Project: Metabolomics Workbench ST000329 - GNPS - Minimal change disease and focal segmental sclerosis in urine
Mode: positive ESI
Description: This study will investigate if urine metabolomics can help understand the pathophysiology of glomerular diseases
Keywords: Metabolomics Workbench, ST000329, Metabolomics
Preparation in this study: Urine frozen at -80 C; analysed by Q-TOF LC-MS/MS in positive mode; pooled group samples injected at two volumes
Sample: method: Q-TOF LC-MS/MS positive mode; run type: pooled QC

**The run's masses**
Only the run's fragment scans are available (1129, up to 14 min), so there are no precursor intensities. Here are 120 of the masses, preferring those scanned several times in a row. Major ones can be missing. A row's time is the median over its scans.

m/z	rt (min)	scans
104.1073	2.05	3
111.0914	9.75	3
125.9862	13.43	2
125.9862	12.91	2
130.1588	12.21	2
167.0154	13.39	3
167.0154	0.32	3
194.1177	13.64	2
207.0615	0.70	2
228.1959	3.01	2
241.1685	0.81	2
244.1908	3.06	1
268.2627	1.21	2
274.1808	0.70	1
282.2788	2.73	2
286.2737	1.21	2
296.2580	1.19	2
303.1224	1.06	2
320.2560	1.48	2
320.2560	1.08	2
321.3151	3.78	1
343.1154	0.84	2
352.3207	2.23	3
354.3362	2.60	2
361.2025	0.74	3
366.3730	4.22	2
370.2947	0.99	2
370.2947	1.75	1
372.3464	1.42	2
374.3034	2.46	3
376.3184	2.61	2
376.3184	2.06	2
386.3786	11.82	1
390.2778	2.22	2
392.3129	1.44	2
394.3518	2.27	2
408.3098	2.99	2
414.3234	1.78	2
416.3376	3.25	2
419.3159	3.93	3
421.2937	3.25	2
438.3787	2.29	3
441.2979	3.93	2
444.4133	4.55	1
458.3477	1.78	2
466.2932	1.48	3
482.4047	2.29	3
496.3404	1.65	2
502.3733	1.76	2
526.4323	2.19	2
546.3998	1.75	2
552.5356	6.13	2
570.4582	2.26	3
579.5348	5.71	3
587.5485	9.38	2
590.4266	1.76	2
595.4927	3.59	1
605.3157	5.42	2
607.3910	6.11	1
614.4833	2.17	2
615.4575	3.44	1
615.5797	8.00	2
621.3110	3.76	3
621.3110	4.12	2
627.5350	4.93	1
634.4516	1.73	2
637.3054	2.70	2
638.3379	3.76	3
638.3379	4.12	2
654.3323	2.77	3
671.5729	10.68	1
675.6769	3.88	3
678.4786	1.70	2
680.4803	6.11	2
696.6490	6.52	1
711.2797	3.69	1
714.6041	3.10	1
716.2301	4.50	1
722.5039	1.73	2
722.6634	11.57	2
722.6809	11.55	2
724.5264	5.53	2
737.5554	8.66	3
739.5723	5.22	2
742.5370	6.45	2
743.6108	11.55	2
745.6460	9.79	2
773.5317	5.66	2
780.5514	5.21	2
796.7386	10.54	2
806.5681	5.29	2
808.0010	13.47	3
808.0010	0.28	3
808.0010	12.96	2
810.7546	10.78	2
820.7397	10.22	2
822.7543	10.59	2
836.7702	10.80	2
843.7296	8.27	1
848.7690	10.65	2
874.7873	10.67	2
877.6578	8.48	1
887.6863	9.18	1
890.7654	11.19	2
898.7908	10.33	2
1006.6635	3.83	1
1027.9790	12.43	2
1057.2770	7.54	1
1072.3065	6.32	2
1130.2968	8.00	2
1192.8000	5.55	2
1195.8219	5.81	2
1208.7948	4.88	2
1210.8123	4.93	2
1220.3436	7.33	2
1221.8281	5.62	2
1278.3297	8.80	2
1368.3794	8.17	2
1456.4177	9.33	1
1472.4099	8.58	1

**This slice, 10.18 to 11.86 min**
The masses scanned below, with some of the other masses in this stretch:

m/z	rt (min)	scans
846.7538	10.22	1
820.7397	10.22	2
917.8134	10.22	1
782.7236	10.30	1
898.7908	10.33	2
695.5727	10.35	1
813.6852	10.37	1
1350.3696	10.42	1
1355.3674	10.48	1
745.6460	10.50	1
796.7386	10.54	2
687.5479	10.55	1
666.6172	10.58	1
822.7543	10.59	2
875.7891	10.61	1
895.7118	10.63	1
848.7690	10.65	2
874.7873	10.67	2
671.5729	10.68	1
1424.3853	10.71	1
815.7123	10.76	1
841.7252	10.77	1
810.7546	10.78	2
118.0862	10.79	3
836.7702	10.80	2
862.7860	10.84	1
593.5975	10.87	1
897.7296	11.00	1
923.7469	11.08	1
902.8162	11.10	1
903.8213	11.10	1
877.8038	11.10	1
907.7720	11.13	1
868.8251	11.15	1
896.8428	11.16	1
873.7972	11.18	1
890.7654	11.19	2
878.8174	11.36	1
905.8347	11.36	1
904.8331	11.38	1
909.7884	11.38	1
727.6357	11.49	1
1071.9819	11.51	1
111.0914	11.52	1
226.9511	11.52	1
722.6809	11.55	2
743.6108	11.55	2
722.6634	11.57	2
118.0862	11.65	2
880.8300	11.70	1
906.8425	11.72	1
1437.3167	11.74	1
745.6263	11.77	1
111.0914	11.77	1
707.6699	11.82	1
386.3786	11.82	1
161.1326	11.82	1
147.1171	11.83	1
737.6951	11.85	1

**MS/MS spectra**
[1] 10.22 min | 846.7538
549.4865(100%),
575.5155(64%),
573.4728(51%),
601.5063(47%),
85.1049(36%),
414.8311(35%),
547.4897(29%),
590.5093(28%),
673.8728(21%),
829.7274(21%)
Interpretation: Ion formula C53H100NO6+; adduct and structure open.

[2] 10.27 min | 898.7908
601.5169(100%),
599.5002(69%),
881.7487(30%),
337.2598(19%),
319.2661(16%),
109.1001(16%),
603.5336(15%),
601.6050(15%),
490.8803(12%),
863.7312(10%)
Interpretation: Lipid: TG 54:5 (C57H100O6, [M+NH4]+).
Fragment ions: m/z 603.5336 C39H71O4+; m/z 601.5169 C39H69O4+; m/z 599.5002 C39H67O4+; m/z 337.2598 C20H35NO3+•; m/z 109.1001 C8H13+

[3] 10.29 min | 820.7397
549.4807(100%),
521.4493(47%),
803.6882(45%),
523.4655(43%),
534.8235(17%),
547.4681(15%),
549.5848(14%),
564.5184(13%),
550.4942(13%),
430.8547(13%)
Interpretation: Lipid: TG 48:2 (C51H94O6, [M+NH4]+).
Fragment ions: m/z 547.4681 C35H63O4+

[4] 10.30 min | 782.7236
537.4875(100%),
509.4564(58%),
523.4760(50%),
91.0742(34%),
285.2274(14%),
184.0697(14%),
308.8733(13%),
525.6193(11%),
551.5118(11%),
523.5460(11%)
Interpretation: Best ion formula, uncertain: C48H96NO6+.
Fragment ions: m/z 537.4875 C34H65O4+; m/z 509.4564 C32H61O4+; m/z 91.0742 C4H11O2+

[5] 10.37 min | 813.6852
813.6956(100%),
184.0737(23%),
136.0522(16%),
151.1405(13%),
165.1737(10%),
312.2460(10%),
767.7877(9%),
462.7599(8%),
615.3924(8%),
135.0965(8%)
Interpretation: Lipid: SM 42:2;O2 (C47H93N2O6P, [M+H]+).
Fragment ions: m/z 184.0737 C5H15NO4P+

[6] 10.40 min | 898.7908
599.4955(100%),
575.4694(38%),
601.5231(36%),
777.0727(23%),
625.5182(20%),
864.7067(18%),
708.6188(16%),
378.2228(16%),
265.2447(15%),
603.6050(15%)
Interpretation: Ion formula C57H104NO6+; adduct and structure open. A better scan would help confirm this.

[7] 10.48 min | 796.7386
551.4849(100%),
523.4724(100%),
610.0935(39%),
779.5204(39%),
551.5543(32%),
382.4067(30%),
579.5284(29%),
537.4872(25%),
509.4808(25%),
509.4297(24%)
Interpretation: Ion formula C49H98NO6+; adduct and structure open. Much of the strong signal is not assigned to this ion.

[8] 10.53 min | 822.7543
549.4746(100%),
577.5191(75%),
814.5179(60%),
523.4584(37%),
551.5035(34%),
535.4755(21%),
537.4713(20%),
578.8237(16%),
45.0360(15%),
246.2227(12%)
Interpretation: Ion formula C51H100NO6+; adduct and structure open. Confidence 0.99.
Fragment ions: m/z 577.5191 C37H69O4+; m/z 551.5035 C35H67O4+; m/z 549.4746 C34H63NO4+•

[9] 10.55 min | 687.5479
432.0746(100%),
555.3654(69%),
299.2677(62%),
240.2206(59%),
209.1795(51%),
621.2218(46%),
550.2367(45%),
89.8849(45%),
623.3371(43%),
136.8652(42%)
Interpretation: Ion formula C45H76KO2+; adduct and structure open. This ion alone may not settle the call. Much of the strong signal is not assigned to this ion.

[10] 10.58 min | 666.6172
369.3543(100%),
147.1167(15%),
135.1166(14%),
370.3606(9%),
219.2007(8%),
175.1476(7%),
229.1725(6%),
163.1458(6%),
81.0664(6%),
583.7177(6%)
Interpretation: Ion formula C45H80NO2+; adduct and structure open.

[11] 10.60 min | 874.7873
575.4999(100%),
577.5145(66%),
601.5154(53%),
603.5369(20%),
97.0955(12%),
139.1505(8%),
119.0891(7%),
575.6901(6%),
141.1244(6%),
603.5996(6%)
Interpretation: triacylglycerol; TG 52:3; C55H100O6; [M+NH4]+.
Fragment ions: m/z 601.5154 C39H69O4+; m/z 577.5145 C37H69O4+; m/z 575.4999 C37H67O4+

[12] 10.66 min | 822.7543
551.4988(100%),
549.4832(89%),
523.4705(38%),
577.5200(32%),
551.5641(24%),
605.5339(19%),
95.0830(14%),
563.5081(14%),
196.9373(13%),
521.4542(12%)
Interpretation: Ion formula C51H100NO6+; adduct and structure open. Confidence 1.00. Likely class: Glycerolipids.
Fragment ions: m/z 605.5339 C38H71NO4+•; m/z 577.5200 C37H69O4+; m/z 551.4988 C35H67O4+; m/z 549.4832 C35H65O4+; m/z 523.4705 C33H63O4+; m/z 521.4542 C33H61O4+

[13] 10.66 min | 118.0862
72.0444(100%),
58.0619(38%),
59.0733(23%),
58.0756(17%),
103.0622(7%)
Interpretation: Ion formula C5H12NO2+; adduct and structure open. Confidence 1.00.
Fragment ions: m/z 72.0444 C3H6NO+ (loss of C2H6O)

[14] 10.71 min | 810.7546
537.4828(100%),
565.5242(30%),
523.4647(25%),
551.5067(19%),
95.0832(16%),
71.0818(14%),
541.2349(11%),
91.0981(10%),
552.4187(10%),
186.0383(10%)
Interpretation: C50H100NO6+; most likely C50H96O6 as [M+NH4]+. No structure assigned.

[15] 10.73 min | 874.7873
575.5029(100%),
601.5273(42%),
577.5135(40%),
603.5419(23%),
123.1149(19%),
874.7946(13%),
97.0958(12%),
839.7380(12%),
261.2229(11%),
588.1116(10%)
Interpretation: Ion formula C55H104NO6+; adduct and structure open. Confidence 0.99.
Fragment ions: m/z 577.5135 C37H69O4+; m/z 575.5029 C37H67O4+

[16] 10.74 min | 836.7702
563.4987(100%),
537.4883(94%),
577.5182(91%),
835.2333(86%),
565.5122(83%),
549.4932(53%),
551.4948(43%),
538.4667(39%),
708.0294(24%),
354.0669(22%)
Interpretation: Lipid: TG 49:1 (C52H98O6, [M+NH4]+).
Fragment ions: m/z 577.5182 C37H69O4+; m/z 563.4987 C36H67O4+; m/z 537.4883 C34H65O4+

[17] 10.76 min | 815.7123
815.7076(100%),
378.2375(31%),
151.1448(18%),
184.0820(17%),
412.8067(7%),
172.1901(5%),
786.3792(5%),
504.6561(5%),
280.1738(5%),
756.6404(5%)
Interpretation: Elutes with scan 14, and together they fit one molecule, C50H96O6, as [M+NH4]+ there and [M+Na]+ here. The ion is then C50H96NaO6+.

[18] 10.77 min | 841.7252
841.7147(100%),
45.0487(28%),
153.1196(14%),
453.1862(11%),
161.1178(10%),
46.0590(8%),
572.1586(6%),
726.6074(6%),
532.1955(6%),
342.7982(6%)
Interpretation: Elutes with scan 16, and together they fit one molecule, C52H98O6, as [M+NH4]+ there and [M+Na]+ here. The ion is then C52H98NaO6+.

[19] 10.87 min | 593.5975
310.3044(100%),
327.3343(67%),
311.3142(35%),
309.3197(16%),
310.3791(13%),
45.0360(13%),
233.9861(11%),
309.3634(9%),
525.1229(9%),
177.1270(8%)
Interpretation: Best ion formula, uncertain: C38H77N2O2+. This spectrum alone may not be enough to confirm it. Much of the strong signal is not assigned to this ion.

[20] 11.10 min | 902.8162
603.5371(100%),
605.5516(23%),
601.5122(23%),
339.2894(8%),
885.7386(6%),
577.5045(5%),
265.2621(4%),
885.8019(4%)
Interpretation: Lipid: TG 54:3 (C57H104O6, [M+NH4]+).
Fragment ions: m/z 339.2894 C21H39O3+

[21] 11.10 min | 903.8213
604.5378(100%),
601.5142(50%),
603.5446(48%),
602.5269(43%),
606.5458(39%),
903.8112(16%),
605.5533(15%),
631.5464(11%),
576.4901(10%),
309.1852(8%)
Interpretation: Best ion formula, uncertain: C57H108NO6+. The selected precursor is its M+1 isotope peak. Confidence 0.90.

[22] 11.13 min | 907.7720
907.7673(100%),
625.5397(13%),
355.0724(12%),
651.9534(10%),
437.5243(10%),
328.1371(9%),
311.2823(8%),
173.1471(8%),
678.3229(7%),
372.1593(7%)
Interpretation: Comes out with scan 20, and together they fit one molecule, C57H104O6, as [M+NH4]+ there and [M+Na]+ here. So this ion is probably C57H104NaO6+.

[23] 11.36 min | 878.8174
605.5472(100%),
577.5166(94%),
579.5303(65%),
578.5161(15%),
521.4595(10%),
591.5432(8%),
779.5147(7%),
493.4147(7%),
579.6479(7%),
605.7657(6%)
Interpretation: [M+NH4]+ of TG 52:1, C55H104O6 (rule-based lipid annotation).
Fragment ions: m/z 605.5472 C39H73O4+; m/z 579.5303 C37H71O4+; m/z 577.5166 C37H69O4+

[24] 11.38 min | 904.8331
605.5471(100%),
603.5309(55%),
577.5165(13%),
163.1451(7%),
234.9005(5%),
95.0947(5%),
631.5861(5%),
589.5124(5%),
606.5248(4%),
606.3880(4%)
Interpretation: triacylglycerol; TG 54:2; C57H106O6; [M+NH4]+.
Fragment ions: m/z 631.5861 C38H79O6+; m/z 605.5471 C39H73O4+; m/z 603.5309 C39H71O4+; m/z 577.5165 C37H69O4+

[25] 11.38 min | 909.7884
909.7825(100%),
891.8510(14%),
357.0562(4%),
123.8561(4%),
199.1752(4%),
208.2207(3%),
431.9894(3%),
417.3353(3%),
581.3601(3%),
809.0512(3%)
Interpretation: Appears at about the same time as scan 24, and together they fit one molecule, C57H106O6, as [M+NH4]+ there and [M+Na]+ here. The ion is then C57H106NaO6+.

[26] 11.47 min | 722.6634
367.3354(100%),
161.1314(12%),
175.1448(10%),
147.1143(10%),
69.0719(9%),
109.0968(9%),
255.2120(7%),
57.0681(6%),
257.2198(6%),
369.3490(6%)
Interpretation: Low-mass fragments fit 161.1314 C12H17+.

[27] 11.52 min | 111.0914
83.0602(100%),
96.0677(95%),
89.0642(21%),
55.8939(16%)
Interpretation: Ion formula C6H11N2+; adduct and structure open. Confidence 1.00.
Fragment ions: m/z 83.0602 C4H7N2+ (loss of C2H4)

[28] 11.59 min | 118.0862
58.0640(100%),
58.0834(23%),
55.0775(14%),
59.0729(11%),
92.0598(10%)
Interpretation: Ion formula C5H12NO2+; adduct and structure open. Confidence 0.96.
Fragment ions: m/z 58.0640 C3H8N+ (loss of C2H4O2)

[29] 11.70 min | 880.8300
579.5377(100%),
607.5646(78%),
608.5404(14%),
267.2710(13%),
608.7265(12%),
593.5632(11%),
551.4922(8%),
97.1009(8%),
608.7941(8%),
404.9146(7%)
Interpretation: Ion formula C55H110NO6+; adduct and structure open.

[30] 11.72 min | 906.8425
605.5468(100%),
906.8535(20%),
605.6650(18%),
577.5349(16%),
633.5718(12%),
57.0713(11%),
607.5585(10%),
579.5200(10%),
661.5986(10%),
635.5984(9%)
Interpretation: C57H112NO6+; most likely C57H108O6 as [M+NH4]+. No structure assigned. Confidence 0.84. Likely class: Glycerolipids. A better scan would help confirm this.
Fragment ions: m/z 906.8535 C57H112NO6+ precursor; m/z 635.5984 C41H79O4+; m/z 605.5468 C39H73O4+

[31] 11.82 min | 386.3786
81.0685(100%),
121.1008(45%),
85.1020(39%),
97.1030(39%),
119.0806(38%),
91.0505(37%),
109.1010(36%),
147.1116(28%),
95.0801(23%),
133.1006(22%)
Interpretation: Ion formula C27H48N+; adduct and structure open. Much of the strong signal is not assigned to this ion.

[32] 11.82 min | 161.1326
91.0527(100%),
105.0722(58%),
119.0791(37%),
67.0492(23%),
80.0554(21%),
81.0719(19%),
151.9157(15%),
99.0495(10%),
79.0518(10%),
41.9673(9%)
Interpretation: Best ion formula, uncertain: C12H17+. Much of the strong signal is not assigned to this ion.

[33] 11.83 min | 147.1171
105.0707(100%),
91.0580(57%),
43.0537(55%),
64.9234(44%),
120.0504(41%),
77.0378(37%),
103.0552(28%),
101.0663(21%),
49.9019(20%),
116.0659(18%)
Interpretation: Best ion formula, uncertain: C11H15+. A better scan would help confirm this. Much of the strong signal is not assigned to this ion.

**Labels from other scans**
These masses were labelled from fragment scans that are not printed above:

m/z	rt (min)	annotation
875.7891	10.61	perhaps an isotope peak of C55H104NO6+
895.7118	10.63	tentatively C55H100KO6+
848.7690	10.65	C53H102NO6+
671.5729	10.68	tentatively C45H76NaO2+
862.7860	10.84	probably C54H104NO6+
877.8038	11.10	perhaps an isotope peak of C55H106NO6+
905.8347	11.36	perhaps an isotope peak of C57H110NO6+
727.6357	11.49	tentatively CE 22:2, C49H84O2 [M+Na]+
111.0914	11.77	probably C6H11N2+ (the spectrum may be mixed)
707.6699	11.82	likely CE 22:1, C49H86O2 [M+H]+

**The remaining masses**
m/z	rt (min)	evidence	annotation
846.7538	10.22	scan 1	probably C53H100NO6+
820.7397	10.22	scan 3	TG 48:2, C51H94O6 [M+NH4]+
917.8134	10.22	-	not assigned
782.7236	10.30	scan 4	tentatively C48H96NO6+
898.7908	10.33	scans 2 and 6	TG 54:5, C57H100O6 [M+NH4]+
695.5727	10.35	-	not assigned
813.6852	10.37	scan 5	SM 42:2;O2, C47H93N2O6P [M+H]+
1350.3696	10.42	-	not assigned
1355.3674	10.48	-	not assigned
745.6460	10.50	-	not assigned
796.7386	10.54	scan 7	probably C49H98NO6+ (the spectrum may be mixed)
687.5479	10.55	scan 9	probably C45H76KO2+ (the spectrum may be mixed)
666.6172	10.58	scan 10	probably C45H80NO2+
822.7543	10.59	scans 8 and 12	C51H100NO6+
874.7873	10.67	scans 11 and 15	TG 52:3, C55H100O6 [M+NH4]+
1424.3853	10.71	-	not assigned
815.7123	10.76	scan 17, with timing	probably [M+Na]+ of the molecule that gives 810.7546 (C50H96O6)
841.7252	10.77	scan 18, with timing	probably [M+Na]+ of the molecule that gives 836.7702 (TG 49:1)
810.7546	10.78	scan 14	probably C50H96O6 [M+NH4]+
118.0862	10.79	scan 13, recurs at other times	C5H12NO2+ (perhaps background, or a peak's tail)
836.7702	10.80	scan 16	TG 49:1, C52H98O6 [M+NH4]+
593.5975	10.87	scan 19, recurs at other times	tentatively C38H77N2O2+ (the spectrum may be mixed) (perhaps background, or a peak's tail)
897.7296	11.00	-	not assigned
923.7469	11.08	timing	probably [M+K]+ of the molecule that gives 902.8162 (TG 54:3)
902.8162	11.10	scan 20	TG 54:3, C57H104O6 [M+NH4]+
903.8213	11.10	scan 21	perhaps an isotope peak of C57H108NO6+
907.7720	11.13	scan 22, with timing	probably [M+Na]+ of the molecule that gives 902.8162 (TG 54:3)
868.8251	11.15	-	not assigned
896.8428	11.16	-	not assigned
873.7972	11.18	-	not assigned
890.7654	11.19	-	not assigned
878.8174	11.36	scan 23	TG 52:1, C55H104O6 [M+NH4]+
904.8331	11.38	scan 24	TG 54:2, C57H106O6 [M+NH4]+
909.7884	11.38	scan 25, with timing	probably [M+Na]+ of the molecule that gives 904.8331 (TG 54:2)
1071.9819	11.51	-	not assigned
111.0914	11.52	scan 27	C6H11N2+
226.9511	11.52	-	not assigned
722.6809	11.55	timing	probably [M+NH4]+ of the molecule that gives 727.6357 (tentatively CE 22:2)
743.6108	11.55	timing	probably [M+K]+ of the molecule that gives 727.6357 (tentatively CE 22:2)
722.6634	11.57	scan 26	not assigned
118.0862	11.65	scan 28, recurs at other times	C5H12NO2+ (perhaps background, or a peak's tail)
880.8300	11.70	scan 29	probably C55H110NO6+
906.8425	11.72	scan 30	probably C57H108O6 [M+NH4]+
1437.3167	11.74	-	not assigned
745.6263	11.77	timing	probably [M+K]+ of the molecule that gives 707.6699 (likely CE 22:1)
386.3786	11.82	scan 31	probably C27H48N+ (the spectrum may be mixed)
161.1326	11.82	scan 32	tentatively C12H17+ (the spectrum may be mixed)
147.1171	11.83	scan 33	tentatively C11H15+ (the spectrum may be mixed)
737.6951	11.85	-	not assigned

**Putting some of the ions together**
- At 10.78 min, 2 masses probably come from one molecule, C50H96O6: 810.7546 [M+NH4]+ and 815.7123 [M+Na]+.
- At 10.80 min, 2 masses probably come from one molecule, TG 49:1 (C52H98O6): 836.7702 [M+NH4]+ and 841.7252 [M+Na]+.
- At 11.10 min, 3 masses probably come from one molecule, TG 54:3 (C57H104O6): 902.8162 [M+NH4]+, 907.7720 [M+Na]+ and 923.7469 [M+K]+.
- At 11.38 min, 2 masses probably come from one molecule, TG 54:2 (C57H106O6): 904.8331 [M+NH4]+ and 909.7884 [M+Na]+.
- At 11.49 min, 3 masses probably come from one molecule, tentatively CE 22:2 (C49H84O2): 727.6357 [M+Na]+, 722.6809 [M+NH4]+ and 743.6108 [M+K]+.
- At 11.82 min, 2 masses probably come from one molecule, likely CE 22:1 (C49H86O2): 707.6699 [M+H]+ and 745.6263 [M+K]+.